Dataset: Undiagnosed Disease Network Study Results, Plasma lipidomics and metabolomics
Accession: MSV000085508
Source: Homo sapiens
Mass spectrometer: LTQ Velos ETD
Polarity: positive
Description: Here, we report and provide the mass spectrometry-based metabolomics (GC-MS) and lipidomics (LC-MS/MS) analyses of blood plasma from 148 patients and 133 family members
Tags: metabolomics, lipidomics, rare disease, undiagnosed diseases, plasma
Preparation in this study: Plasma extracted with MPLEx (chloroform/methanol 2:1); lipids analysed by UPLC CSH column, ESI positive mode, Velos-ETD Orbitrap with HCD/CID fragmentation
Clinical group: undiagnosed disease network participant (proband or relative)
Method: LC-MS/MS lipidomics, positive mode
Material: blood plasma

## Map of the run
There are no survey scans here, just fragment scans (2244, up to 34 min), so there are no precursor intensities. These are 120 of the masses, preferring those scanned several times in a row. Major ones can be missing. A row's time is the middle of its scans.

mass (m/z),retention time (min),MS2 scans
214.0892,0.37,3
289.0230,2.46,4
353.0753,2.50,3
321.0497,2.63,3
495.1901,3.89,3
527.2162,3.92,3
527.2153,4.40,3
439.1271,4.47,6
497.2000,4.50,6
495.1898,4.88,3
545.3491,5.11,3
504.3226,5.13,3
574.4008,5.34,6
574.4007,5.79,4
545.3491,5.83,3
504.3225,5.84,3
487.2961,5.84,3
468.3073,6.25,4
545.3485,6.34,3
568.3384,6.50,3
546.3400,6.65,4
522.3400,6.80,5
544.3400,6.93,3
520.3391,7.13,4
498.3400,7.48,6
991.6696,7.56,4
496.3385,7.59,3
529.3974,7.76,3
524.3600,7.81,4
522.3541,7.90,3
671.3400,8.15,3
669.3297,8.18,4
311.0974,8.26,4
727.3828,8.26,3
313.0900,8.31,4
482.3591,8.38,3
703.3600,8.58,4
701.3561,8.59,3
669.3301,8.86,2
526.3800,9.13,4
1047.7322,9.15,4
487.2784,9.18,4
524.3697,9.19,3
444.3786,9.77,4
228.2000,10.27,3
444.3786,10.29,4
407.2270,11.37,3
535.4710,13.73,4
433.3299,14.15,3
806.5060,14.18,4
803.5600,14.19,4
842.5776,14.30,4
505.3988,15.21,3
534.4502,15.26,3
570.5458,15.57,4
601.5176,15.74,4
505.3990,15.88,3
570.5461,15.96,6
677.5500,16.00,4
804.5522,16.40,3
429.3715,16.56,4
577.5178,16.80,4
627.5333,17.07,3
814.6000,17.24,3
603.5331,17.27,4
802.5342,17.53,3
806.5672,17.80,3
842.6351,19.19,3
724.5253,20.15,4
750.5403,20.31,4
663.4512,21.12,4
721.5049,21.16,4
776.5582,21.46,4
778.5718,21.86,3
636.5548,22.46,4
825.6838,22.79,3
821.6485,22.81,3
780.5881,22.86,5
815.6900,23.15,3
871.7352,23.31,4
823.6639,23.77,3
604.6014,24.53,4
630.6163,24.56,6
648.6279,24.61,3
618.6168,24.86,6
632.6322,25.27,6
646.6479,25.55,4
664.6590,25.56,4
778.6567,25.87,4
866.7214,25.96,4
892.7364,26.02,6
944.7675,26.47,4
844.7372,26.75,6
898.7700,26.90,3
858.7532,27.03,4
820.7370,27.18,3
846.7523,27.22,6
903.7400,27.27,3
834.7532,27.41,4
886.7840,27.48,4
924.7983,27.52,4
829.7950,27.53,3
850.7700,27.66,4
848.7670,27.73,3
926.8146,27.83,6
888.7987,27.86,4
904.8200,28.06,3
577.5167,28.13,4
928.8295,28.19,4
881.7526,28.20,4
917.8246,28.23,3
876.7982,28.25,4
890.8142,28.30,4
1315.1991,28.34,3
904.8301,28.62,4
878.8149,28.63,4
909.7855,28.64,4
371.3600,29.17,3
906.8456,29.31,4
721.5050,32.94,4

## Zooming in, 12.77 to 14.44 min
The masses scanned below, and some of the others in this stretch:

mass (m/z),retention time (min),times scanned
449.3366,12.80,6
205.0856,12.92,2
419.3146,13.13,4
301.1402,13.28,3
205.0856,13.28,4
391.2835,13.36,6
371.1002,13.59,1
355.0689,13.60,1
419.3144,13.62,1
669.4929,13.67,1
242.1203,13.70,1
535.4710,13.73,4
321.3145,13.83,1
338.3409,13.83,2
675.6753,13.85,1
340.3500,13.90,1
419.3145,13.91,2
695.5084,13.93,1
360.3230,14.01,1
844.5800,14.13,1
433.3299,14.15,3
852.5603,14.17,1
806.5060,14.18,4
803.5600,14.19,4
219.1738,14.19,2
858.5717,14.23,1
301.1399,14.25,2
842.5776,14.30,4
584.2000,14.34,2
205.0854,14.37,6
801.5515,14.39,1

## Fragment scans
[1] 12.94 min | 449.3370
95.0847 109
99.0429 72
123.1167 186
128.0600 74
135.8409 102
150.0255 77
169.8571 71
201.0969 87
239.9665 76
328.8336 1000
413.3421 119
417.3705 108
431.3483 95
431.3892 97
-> Ion formula probably C26H45N2O4+. A better scan would help confirm this.

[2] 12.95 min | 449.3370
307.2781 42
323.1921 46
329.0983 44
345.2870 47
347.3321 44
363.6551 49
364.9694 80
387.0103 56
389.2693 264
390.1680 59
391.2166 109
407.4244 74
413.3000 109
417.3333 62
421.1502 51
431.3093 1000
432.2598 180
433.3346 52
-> Ion formula probably C26H45N2O4+. A better scan would help confirm this. Much of the strong signal is not assigned to this ion.

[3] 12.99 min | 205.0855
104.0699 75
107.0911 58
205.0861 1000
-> Ion formula probably C12H13O3+. A better scan would help confirm this.

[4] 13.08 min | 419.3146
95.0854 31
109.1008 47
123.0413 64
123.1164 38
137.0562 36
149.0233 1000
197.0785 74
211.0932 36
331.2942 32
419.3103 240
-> Assigned product ions: 149.0233 C8H5O3+, 109.1008 C8H13+. Tentatively Diisononyl phthalate, CC(C)CCCCCCOC(=O)c1ccccc1C(=O)OCCCCCCC(C)C or a related isomer (C26H42O4, [M+H]+). (p = 0.61)

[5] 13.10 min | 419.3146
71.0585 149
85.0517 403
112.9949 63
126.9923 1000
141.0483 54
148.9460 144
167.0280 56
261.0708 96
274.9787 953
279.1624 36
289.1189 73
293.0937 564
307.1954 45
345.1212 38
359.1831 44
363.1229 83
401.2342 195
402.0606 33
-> Composition C26H43O4+; not identified further. A better scan would help confirm this. Much of the strong signal is not assigned to this ion.

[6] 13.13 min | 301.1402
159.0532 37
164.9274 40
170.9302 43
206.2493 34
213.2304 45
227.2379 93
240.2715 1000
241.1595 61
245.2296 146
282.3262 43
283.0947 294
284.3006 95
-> Composition C16H22NaO4+; not identified further. Another ion of the same compound would help confirm this.

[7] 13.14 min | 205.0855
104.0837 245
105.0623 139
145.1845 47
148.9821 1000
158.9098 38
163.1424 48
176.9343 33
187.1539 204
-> Ion formula probably C12H13O3+. A better scan would help confirm this. Much of the strong signal is not assigned to this ion.

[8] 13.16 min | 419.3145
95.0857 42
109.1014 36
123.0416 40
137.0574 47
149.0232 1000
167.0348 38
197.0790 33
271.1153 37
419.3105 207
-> Fragment formulas: 149.0232 C8H5O3+, 95.0857 C7H11+. Likely formula C26H42O4 ([M+H]+, ion C26H43O4+). (p = 0.81).
Candidates for C26H42O4 [M+H]+, with the chance of each: Diisononyl phthalate, CC(C)CCCCCCOC(=O)c1ccccc1C(=O)OCCCCCCC(C)C (0.13); Dinonyl phthalate, CCCCCCCCCOC(=O)c1ccccc1C(=O)OCCCCCCCCC (0.06); Octyl decyl phthalate, CCCCCCCCCCOC(=O)c1ccccc1C(=O)OCCCCCCCC (0.06); 1-O-heptyl 2-O-(9-methyldecyl) benzene-1,2-dicarboxylate, CCCCCCCOC(=O)c1ccccc1C(=O)OCCCCCCCCC(C)C (0.04); 2-O-dodecyl 1-O-hexyl benzene-1,2-dicarboxylate, CCCCCCCCCCCCOC(=O)c1ccccc1C(=O)OCCCCCC (0.03); other (0.68)

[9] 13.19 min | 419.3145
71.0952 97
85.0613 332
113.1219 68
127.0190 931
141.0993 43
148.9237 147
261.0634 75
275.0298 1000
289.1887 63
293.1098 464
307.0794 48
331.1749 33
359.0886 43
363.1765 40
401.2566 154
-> Composition C26H43O4+; not identified further. A better scan would help confirm this. Much of the strong signal is not assigned to this ion.

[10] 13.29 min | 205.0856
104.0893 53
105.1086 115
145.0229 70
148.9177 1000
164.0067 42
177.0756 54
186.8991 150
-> Ion formula probably C12H13O3+. A better scan would help confirm this. Much of the strong signal is not assigned to this ion.

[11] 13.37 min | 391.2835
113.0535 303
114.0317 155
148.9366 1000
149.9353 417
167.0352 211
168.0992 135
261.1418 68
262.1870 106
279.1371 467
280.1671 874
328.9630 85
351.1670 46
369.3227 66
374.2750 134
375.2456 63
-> Ion formula probably C24H39O4+. Much of the strong signal is not assigned to this ion.

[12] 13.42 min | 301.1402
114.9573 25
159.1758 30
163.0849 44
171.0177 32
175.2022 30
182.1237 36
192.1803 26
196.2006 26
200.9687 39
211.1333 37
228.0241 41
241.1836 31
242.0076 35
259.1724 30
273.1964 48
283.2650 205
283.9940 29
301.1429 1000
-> Composition C16H22NaO4+; not identified further. Another ion of the same compound would help confirm this.

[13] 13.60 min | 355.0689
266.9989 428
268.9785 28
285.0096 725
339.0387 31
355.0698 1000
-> Reads as siloxane background ion. (p = 0.95)

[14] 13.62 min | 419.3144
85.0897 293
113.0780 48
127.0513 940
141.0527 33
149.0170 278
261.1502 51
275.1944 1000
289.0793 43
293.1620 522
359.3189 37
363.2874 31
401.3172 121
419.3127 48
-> Composition C26H43O4+; not identified further. A better scan would help confirm this. Much of the strong signal is not assigned to this ion.

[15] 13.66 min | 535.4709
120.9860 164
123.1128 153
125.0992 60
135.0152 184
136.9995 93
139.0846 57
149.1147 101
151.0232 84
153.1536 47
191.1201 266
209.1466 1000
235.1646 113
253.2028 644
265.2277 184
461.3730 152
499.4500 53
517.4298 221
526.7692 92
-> Composition C34H63O4+; not identified further. A better scan would help confirm this. Much of the strong signal is not assigned to this ion.

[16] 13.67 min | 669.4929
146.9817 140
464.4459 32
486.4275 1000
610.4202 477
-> Fragment formulas: 610.4202 C32H62NNaO6P+, 486.4275 C30H57NNaO2+. Tentatively the lipid SM 30:1;O2 (C35H71N2O6P, [M+Na]+). (p = 0.54)

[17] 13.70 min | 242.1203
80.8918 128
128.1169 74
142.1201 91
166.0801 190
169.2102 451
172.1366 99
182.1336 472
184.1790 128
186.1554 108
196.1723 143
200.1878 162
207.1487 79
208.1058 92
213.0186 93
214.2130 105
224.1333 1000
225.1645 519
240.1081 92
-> Ion formula probably C12H20NO2S+. A better scan would help confirm this. Much of the strong signal is not assigned to this ion.

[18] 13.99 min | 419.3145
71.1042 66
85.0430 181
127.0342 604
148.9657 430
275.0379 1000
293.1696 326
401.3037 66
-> Composition C26H43O4+; not identified further. A better scan would help confirm this. Much of the strong signal is not assigned to this ion.

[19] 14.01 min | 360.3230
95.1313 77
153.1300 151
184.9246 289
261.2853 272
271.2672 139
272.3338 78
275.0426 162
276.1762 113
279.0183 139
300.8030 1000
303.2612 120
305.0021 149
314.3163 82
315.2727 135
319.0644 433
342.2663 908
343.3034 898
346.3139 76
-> Composition C22H43NNaO+; not identified further. Another ion of the same compound would help confirm this. Much of the strong signal is not assigned to this ion.

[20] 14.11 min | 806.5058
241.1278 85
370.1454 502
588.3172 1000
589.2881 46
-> Likely formula C48H69N3O6 ([M+Na]+, ion C48H69N3NaO6+). (p = 0.75) Class: Benzene and substituted derivatives. A better scan would help confirm this.

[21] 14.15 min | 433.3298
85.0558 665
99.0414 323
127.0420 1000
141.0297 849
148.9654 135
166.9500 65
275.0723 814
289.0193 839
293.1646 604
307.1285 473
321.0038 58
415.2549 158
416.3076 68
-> Ion formula probably C27H45O4+. A better scan would help confirm this. Much of the strong signal is not assigned to this ion.

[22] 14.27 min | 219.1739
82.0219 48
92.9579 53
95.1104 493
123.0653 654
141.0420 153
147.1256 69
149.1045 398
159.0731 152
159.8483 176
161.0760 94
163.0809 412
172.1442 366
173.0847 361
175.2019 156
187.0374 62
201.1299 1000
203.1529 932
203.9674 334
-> Ion formula probably C15H23O+. A better scan would help confirm this. Much of the strong signal is not assigned to this ion.

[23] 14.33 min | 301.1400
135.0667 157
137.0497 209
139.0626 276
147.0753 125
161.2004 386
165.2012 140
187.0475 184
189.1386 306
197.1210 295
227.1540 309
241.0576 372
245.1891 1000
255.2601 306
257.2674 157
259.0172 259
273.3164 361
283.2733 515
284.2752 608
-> Ion formula probably C16H22NaO4+. A better scan would help confirm this.

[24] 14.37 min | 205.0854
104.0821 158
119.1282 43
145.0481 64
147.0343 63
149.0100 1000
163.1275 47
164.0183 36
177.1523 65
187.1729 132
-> Ion formula probably C12H13O3+. A better scan would help confirm this. Much of the strong signal is not assigned to this ion.

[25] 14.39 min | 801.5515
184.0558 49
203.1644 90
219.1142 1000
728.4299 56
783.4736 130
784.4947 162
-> Ion formula probably C48H73N4O6+. A better scan would help confirm this.

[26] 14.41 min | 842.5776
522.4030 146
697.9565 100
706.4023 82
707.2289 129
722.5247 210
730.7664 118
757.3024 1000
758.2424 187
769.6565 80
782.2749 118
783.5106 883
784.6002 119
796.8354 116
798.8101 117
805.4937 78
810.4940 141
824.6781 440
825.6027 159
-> Ion formula probably C50H76N5O6+. Another ion of the same compound would help confirm this.

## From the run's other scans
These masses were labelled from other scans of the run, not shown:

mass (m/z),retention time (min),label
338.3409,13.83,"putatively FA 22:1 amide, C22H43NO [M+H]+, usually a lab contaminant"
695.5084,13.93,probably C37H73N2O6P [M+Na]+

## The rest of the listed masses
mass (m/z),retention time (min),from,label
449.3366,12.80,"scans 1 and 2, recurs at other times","tentatively C26H45N2O4+ (perhaps background, or a peak's tail)"
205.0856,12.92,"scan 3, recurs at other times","tentatively C12H13O3+ (perhaps background, or a peak's tail)"
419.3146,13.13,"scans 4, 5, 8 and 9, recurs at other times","tentatively Diisononyl phthalate or an isomer, C26H42O4 [M+H]+, usually a lab contaminant (perhaps background, or a peak's tail)"
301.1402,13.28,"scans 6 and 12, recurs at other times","probably C16H22NaO4+ (perhaps background, or a peak's tail)"
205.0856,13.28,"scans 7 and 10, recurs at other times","tentatively C12H13O3+ (the spectrum may be mixed) (perhaps background, or a peak's tail)"
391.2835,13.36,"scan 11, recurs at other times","tentatively C24H39O4+ (the spectrum may be mixed) (perhaps background, or a peak's tail)"
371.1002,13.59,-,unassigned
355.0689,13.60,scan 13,probably a siloxane background ion
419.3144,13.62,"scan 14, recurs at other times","probably C26H43O4+ (the spectrum may be mixed) (perhaps background, or a peak's tail)"
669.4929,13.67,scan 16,"tentatively SM 30:1;O2, C35H71N2O6P [M+Na]+"
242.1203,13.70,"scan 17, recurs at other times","tentatively C12H20NO2S+ (the spectrum may be mixed) (perhaps background, or a peak's tail)"
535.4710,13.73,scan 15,probably C34H63O4+ (the spectrum may be mixed)
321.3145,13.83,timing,"probably [M+H-NH3]+ of the molecule that gives 338.3409 (putatively FA 22:1 amide), usually a lab contaminant"
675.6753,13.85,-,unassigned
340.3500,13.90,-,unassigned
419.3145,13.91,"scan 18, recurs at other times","probably C26H43O4+ (the spectrum may be mixed) (perhaps background, or a peak's tail)"
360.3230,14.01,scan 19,probably C22H43NNaO+ (the spectrum may be mixed)
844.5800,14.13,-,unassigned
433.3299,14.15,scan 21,tentatively C27H45O4+ (the spectrum may be mixed)
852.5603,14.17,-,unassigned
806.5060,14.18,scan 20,probably C48H69N3O6 [M+Na]+
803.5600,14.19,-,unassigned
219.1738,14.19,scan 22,tentatively C15H23O+ (the spectrum may be mixed)
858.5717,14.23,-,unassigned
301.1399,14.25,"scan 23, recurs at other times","tentatively C16H22NaO4+ (perhaps background, or a peak's tail)"
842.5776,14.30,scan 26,tentatively C50H76N5O6+
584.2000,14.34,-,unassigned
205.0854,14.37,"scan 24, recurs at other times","tentatively C12H13O3+ (the spectrum may be mixed) (perhaps background, or a peak's tail)"
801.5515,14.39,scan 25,tentatively C48H73N4O6+

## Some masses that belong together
- At 13.83 min, 2 masses probably come from one molecule, putatively FA 22:1 amide (C22H43NO), usually a lab contaminant: 338.3409 [M+H]+ and 321.3145 [M+H-NH3]+.